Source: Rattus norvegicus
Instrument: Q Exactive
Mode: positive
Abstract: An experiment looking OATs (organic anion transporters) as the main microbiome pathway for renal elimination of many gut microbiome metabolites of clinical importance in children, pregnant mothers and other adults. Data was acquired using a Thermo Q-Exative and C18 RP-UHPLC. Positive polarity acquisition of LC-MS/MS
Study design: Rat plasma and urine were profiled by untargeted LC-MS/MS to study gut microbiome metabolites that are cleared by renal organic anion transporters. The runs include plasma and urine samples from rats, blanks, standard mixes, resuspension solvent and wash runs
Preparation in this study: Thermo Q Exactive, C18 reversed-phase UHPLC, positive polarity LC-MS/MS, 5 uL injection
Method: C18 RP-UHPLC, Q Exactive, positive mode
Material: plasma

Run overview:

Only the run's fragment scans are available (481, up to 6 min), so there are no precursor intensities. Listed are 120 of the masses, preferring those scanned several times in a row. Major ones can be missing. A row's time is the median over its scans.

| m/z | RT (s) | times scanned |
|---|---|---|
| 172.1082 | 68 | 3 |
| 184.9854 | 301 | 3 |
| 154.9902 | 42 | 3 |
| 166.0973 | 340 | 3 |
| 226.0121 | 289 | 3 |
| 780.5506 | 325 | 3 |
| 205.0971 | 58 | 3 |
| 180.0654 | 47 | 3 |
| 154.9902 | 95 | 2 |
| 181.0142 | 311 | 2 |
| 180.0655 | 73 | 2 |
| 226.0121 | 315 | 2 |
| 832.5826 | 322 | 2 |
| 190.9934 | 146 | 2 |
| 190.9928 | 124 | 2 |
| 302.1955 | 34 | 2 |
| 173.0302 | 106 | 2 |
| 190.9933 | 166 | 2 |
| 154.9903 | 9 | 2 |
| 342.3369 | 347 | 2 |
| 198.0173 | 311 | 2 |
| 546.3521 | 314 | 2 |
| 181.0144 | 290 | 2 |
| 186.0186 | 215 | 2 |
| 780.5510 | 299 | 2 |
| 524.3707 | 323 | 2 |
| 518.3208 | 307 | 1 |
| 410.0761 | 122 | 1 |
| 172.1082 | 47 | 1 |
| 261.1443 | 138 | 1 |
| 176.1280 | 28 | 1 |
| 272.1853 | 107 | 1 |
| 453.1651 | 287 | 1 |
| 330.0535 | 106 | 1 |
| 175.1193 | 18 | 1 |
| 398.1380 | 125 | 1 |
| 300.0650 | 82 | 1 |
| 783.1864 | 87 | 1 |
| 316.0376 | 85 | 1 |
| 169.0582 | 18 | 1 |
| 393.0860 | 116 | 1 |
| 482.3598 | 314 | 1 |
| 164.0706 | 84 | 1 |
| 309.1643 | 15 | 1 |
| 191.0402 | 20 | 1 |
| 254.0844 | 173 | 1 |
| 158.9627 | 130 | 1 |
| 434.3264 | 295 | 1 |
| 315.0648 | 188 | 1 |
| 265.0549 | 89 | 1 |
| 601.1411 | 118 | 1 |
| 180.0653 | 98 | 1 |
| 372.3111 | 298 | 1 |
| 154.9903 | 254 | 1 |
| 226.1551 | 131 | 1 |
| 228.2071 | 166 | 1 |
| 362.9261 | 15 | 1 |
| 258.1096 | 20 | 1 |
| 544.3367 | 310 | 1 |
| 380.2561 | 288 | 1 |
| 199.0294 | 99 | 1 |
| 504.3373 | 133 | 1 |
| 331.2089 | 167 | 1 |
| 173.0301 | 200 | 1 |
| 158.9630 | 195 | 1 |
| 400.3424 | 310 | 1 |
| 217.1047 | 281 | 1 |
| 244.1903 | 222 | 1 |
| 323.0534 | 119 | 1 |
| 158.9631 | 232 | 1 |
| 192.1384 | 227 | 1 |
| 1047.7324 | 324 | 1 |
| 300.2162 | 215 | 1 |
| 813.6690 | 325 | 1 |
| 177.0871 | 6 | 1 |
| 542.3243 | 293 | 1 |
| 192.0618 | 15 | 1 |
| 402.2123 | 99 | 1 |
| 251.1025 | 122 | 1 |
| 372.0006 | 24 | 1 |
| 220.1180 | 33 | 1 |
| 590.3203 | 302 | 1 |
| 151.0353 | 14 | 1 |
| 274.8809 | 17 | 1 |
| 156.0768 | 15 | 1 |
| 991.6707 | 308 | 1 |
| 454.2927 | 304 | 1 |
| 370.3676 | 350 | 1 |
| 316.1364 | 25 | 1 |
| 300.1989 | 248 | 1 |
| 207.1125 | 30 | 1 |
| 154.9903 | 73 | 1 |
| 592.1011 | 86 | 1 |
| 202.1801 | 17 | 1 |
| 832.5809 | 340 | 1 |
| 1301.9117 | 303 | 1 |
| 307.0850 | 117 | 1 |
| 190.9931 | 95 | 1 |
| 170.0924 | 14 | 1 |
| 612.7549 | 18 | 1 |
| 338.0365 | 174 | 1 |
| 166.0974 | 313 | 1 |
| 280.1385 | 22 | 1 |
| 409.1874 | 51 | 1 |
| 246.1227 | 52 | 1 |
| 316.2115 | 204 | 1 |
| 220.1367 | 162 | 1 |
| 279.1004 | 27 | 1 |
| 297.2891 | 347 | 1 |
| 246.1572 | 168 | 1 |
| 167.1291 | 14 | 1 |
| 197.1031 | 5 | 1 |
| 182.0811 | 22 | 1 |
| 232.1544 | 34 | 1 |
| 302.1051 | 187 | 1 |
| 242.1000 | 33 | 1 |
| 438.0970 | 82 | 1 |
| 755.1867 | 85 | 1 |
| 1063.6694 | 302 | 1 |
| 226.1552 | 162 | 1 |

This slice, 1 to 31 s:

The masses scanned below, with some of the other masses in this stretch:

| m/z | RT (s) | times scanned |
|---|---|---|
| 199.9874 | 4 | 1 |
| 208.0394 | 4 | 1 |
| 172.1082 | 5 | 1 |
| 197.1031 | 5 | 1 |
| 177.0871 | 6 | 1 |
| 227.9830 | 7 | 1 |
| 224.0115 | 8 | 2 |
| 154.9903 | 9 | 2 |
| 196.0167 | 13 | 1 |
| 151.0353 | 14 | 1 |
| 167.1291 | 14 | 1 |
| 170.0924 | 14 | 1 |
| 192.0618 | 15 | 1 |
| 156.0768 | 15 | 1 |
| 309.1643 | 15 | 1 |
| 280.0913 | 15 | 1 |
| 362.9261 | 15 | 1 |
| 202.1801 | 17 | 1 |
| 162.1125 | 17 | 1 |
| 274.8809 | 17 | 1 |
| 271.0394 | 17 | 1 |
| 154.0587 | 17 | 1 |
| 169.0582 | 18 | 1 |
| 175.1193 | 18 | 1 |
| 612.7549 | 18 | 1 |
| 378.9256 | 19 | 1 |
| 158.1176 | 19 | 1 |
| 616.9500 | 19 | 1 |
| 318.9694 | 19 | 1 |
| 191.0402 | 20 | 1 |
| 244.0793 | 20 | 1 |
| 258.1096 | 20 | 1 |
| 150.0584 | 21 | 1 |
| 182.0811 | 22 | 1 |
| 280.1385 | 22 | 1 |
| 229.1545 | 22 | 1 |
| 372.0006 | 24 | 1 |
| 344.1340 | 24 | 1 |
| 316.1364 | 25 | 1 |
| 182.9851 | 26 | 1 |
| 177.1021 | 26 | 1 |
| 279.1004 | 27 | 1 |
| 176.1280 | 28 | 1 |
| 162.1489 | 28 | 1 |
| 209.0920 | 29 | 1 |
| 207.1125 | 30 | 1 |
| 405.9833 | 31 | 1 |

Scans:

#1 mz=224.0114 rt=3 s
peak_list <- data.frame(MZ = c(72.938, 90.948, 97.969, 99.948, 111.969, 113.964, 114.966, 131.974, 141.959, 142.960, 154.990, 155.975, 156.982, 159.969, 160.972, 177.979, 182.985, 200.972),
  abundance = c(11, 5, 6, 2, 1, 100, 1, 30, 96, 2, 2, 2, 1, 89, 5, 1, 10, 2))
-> Reads as inorganic or metal-containing ion. (p = 0.80)

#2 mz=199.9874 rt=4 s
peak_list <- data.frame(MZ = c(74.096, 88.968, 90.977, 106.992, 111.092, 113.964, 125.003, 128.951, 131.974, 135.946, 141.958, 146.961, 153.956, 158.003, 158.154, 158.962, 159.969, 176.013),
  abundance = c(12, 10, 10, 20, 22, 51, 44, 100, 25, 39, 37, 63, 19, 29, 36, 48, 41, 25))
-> Reads as inorganic or metal-containing ion. (p = 0.80)

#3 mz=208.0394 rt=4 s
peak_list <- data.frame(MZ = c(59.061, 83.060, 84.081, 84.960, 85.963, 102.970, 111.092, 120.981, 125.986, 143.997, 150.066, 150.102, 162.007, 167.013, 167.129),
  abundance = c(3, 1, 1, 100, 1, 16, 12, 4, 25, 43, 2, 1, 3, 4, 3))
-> Likely calcium adduct ion: CaC7H10N3O2+. (p = 0.60)

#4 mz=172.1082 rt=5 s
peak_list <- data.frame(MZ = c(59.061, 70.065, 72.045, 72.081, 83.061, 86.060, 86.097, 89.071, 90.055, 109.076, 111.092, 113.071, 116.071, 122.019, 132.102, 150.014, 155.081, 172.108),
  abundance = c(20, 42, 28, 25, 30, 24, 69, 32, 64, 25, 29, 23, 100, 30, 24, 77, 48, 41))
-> Best ion formula, uncertain: C7H14N3O2+. (p = 0.73).
Peak formulas, by exact mass:
- m/z 172.108 precursor
- m/z 155.081 C7H11N2O2+ (loss of NH3)
- m/z 132.102 C6H14NO2+ (loss of CN2)
- m/z 116.071 C5H10NO2+ (loss of C2H4N2)
- m/z 113.071 C5H9N2O+ (loss of C2H5NO)
- m/z 111.092 C6H11N2+ (loss of CH3NO2)
- m/z 109.076 C6H9N2+ (loss of CH5NO2)
- m/z 90.055 C3H8NO2+ (loss of C4H6N2)
- m/z 89.071 C3H9N2O+ (loss of C4H5NO)
- m/z 86.097 C5H12N+ (loss of C2H2N2O2)
- m/z 86.060 C4H8NO+ (loss of C3H6N2O)
- m/z 83.061 C4H7N2+ (loss of C3H7NO2)
- m/z 72.081 C4H10N+ (loss of C3H4N2O2)
- m/z 72.045 C3H6NO+ (loss of C4H8N2O)
- m/z 70.065 C4H8N+ (loss of C3H6N2O2)
- m/z 59.061 C2H7N2+ (loss of C5H7NO2)

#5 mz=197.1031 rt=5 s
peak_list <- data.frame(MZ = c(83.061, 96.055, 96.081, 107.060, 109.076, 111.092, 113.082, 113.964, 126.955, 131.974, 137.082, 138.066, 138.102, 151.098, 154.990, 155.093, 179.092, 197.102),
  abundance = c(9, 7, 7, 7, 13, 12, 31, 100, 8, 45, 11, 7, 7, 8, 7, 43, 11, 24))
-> Best ion formula, uncertain: C8H13N4O2+. Another ion of the same compound would help confirm this. Some main peaks are unassigned, so the spectrum may be mixed.

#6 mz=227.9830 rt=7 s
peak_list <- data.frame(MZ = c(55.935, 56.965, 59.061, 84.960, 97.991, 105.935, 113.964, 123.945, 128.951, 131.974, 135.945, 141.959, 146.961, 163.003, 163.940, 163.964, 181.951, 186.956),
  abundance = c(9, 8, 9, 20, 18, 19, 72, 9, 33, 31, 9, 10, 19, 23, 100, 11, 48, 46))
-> Reads as inorganic or metal-containing ion. (p = 0.80)

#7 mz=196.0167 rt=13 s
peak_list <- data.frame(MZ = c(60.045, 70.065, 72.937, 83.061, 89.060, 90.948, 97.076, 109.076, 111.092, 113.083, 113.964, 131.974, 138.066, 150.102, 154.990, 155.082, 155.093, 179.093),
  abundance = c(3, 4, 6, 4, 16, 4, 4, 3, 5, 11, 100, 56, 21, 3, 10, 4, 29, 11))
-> Likely iron adduct ion: FeC6H10N3O+. (p = 0.50)

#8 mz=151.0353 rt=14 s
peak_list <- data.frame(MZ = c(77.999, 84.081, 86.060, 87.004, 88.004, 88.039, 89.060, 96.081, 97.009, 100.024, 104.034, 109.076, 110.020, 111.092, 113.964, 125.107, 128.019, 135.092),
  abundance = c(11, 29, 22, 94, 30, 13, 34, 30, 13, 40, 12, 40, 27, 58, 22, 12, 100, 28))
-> Likely magnesium adduct ion: MgC5H7N2O2+. A better scan would help confirm this. (p = 0.77)

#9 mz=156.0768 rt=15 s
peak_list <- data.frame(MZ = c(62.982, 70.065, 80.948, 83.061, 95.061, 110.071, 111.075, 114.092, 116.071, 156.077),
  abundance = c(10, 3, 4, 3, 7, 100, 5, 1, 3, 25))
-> [M+H]+ of C6H9N3O2, probably histidine, NC(Cc1c[nH]cn1)C(=O)O. (p = 0.89).
Peak formulas, by exact mass:
- m/z 156.077 precursor
- m/z 110.071 C5H8N3+ histidine immonium
- m/z 95.061 C5H7N2+ (loss of CH3NO2)
Possible structures for C6H9N3O2 [M+H]+ (probability):
- histidine, NC(Cc1c[nH]cn1)C(=O)O 0.89
- none of these 0.11

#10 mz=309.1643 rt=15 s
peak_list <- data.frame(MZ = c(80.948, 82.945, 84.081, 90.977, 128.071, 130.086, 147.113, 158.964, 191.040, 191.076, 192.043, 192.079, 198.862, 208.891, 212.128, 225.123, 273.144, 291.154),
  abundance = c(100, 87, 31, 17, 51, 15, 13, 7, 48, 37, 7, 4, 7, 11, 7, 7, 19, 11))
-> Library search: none. No formula scored well. Precursor loses H2O to 291.154, 2 H2O to 273.144. Fragments with one fitting formula: 147.113 C6H15N2O2+, 130.086 C6H12NO2+, 128.071 C6H10NO2+, 84.081 C5H10N+. Possible markers: 84.081 (lysine or pipecolate immonium).

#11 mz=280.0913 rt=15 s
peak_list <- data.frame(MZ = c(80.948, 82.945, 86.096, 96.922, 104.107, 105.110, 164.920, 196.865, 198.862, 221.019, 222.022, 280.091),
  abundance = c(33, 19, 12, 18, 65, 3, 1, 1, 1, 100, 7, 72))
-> [M+Na]+ of C8H20NO6P, probably Glycero-3-phosphocholine, C[N+](C)(C)CCOP(=O)([O-])OCC(O)CO. (p = 0.85). Class: Glycerophospholipids.
Peak formulas, by exact mass:
- m/z 280.091 precursor
- m/z 221.019 C5H11NaO6P+ (*CCOP(=O)([O-])OCC(O)CO)
- m/z 104.107 C5H14NO+ choline
- m/z 86.096 C5H12N+ (loss of C3H8NaO6P)
Possible structures for C8H20NO6P [M+Na]+ (probability):
- Glycero-3-phosphocholine, C[N+](C)(C)CCOP(=O)([O-])OCC(O)CO 0.85
- beta-glycerylphosphocholine, C[N+](C)(C)CCOP(=O)([O-])OC(CO)CO 0.03
- none of these 0.12

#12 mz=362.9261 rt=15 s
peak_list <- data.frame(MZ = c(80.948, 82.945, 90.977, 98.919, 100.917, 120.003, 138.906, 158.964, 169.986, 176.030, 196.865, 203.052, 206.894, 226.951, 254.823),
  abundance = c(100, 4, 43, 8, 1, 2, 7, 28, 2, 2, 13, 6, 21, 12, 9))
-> Reads as salt cluster ion. A better scan would help confirm this. (p = 0.92)

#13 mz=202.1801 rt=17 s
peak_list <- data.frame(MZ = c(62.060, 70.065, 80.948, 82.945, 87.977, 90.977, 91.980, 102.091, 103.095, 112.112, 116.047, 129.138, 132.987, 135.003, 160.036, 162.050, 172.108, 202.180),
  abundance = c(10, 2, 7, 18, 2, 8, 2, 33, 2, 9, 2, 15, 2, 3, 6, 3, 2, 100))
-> C11H24NO2+; most likely C11H23NO2 as [M+H]+. No structure assigned.

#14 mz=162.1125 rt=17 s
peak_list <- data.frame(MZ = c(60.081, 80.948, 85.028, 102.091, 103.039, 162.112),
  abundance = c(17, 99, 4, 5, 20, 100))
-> Ion formula C7H16NO3+; adduct and structure open.

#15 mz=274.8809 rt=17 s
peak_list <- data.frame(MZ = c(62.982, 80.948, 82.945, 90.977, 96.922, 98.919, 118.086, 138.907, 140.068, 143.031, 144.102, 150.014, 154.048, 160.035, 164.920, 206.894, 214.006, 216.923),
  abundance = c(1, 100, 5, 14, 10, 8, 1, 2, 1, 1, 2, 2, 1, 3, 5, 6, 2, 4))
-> Reads as inorganic or metal-containing ion. (p = 0.80)

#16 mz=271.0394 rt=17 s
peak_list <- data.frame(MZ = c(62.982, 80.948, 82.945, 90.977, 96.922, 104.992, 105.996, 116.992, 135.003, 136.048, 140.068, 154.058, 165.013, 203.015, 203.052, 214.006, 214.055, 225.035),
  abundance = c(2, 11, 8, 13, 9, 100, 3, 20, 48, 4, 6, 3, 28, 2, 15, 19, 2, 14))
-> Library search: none. No formula scored well. Precursor loses CH2O2 to 225.035, C6H12O6 to 90.977.

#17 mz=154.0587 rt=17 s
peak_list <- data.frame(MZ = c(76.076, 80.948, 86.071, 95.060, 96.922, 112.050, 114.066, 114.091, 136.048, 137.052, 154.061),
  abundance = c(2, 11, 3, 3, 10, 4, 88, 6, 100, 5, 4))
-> Best ion formula, uncertain: C4H9N3NaO2+. The call may need more than this one scan. (p = 0.82).
Peak formulas, by exact mass:
- m/z 136.048 C4H7N3NaO+ (loss of H2O)
- m/z 114.066 C4H8N3O+ (loss of HNaO)
Possible structures for C4H9N3O2 [M+Na]+ (probability):
- Creatine, CN(CC(=O)O)C(=N)N 0.16
- 2-carbamimidamidopropanoic acid, CC(NC(=N)N)C(=O)O 0.04
- none of these 0.80

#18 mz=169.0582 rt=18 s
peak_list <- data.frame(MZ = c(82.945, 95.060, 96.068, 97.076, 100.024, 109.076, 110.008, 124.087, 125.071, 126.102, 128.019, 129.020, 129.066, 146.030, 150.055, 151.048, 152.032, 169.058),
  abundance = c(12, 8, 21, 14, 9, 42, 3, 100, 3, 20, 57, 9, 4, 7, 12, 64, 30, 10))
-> Ion formula C5H10N2NaO3+; adduct and structure open.

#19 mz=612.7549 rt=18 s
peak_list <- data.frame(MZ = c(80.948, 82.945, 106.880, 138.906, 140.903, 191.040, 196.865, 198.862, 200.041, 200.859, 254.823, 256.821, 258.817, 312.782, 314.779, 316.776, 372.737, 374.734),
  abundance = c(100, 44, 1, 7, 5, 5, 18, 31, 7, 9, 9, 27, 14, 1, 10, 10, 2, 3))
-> Reads as inorganic or metal-containing ion. (p = 0.80)

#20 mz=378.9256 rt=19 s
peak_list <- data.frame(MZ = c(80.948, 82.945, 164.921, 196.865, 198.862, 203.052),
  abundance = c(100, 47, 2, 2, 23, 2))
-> Reads as inorganic or metal-containing ion. (p = 0.80)

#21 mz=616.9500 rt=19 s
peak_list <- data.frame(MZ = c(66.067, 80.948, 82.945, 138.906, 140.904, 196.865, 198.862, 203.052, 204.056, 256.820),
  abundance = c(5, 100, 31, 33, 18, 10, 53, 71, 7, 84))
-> Reads as inorganic or metal-containing ion. (p = 0.80)

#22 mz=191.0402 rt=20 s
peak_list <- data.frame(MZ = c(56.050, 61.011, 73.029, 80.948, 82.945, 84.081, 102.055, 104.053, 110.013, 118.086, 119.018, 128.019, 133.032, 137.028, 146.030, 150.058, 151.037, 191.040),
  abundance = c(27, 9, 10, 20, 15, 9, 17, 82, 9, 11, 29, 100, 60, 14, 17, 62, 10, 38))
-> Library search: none. No formula scored well.

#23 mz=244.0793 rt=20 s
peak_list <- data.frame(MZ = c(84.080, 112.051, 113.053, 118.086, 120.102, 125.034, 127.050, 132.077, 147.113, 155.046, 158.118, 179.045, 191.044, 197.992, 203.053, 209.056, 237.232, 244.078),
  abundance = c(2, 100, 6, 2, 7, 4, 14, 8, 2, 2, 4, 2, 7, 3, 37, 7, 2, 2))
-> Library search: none. No formula scored well. Fragments with one fitting formula: 127.050 C5H7N2O2+, 120.102 C5H14NO2+, 112.051 C4H6N3O+.

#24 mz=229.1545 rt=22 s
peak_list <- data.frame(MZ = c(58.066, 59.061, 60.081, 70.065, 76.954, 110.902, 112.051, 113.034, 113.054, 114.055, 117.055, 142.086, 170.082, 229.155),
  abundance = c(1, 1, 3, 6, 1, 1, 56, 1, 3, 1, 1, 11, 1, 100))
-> Best ion formula, uncertain: C11H21N2O3+.

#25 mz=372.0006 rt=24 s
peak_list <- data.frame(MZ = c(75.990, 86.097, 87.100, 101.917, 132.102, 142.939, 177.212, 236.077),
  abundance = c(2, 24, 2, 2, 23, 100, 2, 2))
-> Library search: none. No formula scored well. Fragments with one fitting formula: 132.102 C6H14NO2+, 86.097 C5H12N+. Possible markers: 86.097 (leucine or isoleucine immonium).

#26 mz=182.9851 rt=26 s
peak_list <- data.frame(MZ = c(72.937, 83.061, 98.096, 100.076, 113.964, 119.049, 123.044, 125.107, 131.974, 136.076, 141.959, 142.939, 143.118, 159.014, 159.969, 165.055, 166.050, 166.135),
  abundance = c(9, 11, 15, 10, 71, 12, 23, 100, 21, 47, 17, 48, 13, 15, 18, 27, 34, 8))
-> Reads as inorganic or metal-containing ion. A better scan would help confirm this. (p = 0.78)

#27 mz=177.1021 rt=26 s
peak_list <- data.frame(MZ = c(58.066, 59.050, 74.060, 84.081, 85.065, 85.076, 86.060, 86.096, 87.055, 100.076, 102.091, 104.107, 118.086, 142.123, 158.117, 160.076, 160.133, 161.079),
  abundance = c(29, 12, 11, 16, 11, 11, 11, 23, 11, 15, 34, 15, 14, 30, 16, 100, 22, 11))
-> C10H13N2O+; most likely C10H12N2O as [M+H]+. No structure assigned. (p = 0.71).
Peak formulas, by exact mass:
- m/z 160.076 C10H10NO+ (loss of NH3)
- m/z 100.076 C5H10NO+ (loss of C5H3N)
- m/z 87.055 C3H7N2O+ (loss of C7H6)
- m/z 86.060 C4H8NO+ (loss of C6H5N)
- m/z 85.076 C4H9N2+ (loss of C6H4O)
- m/z 85.065 C5H9O+ (loss of C5H4N2)
- m/z 84.081 C5H10N+ (loss of C5H3NO)
- m/z 74.060 C3H8NO+ (loss of C7H5N)
- m/z 59.050 C3H7O+ (loss of C7H6N2)
- m/z 58.066 C3H8N+ (loss of C7H5NO)

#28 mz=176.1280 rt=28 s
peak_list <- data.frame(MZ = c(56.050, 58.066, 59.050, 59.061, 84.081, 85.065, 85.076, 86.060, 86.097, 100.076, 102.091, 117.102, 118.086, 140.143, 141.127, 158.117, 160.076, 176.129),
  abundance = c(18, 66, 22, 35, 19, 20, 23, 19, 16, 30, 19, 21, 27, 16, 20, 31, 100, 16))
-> Ion formula C8H18NO3+; adduct and structure open. (p = 0.99).
Peak formulas, by exact mass:
- m/z 176.129 precursor
- m/z 158.117 C8H16NO2+ (loss of H2O)
- m/z 118.086 C5H12NO2+ (loss of C3H6O)
- m/z 102.091 C5H12NO+ (loss of C3H6O2)
- m/z 100.076 C5H10NO+ (loss of C3H8O2)
- m/z 86.097 C5H12N+ (loss of C3H6O3)
- m/z 86.060 C4H8NO+ (loss of C4H10O2)
- m/z 85.065 C5H9O+ (loss of C3H9NO2)
- m/z 84.081 C5H10N+ (loss of C3H8O3)
- m/z 59.050 C3H7O+ (loss of C5H11NO2)
- m/z 58.066 C3H8N+ (loss of C5H10O3)
- m/z 56.050 C3H6N+ (loss of C5H12O3)

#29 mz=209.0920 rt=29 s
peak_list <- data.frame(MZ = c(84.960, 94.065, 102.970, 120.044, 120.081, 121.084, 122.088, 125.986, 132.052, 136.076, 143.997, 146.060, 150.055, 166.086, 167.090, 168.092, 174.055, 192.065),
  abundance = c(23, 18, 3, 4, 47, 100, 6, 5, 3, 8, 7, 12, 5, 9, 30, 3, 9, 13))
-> [M+H]+ of C10H12N2O3: Kynurenine, Nc1ccccc1C(=O)CC(N)C(=O)O. Some main peaks are unassigned, so the spectrum may be mixed.

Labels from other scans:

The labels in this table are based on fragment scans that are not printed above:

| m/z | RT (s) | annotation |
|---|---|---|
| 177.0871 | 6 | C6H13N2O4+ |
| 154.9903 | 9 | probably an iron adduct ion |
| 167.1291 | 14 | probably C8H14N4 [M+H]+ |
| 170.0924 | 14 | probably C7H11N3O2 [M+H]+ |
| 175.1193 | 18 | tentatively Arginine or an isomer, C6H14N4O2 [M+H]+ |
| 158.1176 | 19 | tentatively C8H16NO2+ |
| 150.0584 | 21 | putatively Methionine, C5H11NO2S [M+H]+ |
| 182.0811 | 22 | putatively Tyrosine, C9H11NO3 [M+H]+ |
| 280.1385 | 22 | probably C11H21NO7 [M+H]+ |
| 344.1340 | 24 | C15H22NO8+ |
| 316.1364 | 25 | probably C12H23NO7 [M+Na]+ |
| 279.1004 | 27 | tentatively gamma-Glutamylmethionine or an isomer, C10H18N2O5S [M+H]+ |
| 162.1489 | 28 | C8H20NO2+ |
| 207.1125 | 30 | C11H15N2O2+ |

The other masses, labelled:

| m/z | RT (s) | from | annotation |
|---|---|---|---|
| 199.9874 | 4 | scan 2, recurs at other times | probably an inorganic or metal-containing ion (perhaps background, or a peak's tail) |
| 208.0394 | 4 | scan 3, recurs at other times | probably a calcium adduct ion (perhaps background, or a peak's tail) |
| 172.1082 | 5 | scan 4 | tentatively C7H14N3O2+ |
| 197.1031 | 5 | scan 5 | tentatively C8H13N4O2+ (the spectrum may be mixed) |
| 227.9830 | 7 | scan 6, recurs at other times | probably an inorganic or metal-containing ion (perhaps background, or a peak's tail) |
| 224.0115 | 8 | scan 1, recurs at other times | probably an inorganic or metal-containing ion (perhaps background, or a peak's tail) |
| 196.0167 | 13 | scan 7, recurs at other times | probably an iron adduct ion (perhaps background, or a peak's tail) |
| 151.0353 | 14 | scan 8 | probably a magnesium adduct ion |
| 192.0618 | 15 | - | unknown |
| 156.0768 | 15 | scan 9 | likely histidine, C6H9N3O2 [M+H]+ |
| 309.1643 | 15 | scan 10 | unknown |
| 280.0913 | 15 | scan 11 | likely Glycero-3-phosphocholine, C8H20NO6P [M+Na]+ |
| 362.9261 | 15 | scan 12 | probably a salt cluster ion |
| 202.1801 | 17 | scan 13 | probably C11H23NO2 [M+H]+ |
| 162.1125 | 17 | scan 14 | probably C7H16NO3+ |
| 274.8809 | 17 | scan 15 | probably an inorganic or metal-containing ion |
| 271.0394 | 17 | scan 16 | unknown |
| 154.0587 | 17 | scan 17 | tentatively C4H9N3NaO2+ |
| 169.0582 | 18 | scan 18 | probably C5H10N2NaO3+ |
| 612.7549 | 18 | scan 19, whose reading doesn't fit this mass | unknown |
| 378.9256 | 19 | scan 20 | probably an inorganic or metal-containing ion |
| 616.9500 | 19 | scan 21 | probably an inorganic or metal-containing ion |
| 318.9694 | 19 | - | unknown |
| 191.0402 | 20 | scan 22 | unknown |
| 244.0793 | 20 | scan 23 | unknown |
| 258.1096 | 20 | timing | probably [M+H]+ of the molecule that gives 280.0913 (likely Glycero-3-phosphocholine) |
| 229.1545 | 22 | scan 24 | tentatively C11H21N2O3+ |
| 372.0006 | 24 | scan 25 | unknown |
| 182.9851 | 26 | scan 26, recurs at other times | probably an inorganic or metal-containing ion (perhaps background, or a peak's tail) |
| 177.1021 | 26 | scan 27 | probably C10H12N2O [M+H]+ |
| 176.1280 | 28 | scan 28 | C8H18NO3+ |
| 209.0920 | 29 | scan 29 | likely Kynurenine, C10H12N2O3 [M+H]+ (the spectrum may be mixed) |
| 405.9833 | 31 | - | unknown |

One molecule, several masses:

- At 15 s, 2 masses probably come from one molecule, likely Glycero-3-phosphocholine (C8H20NO6P): 280.0913 [M+Na]+ and 258.1096 [M+H]+.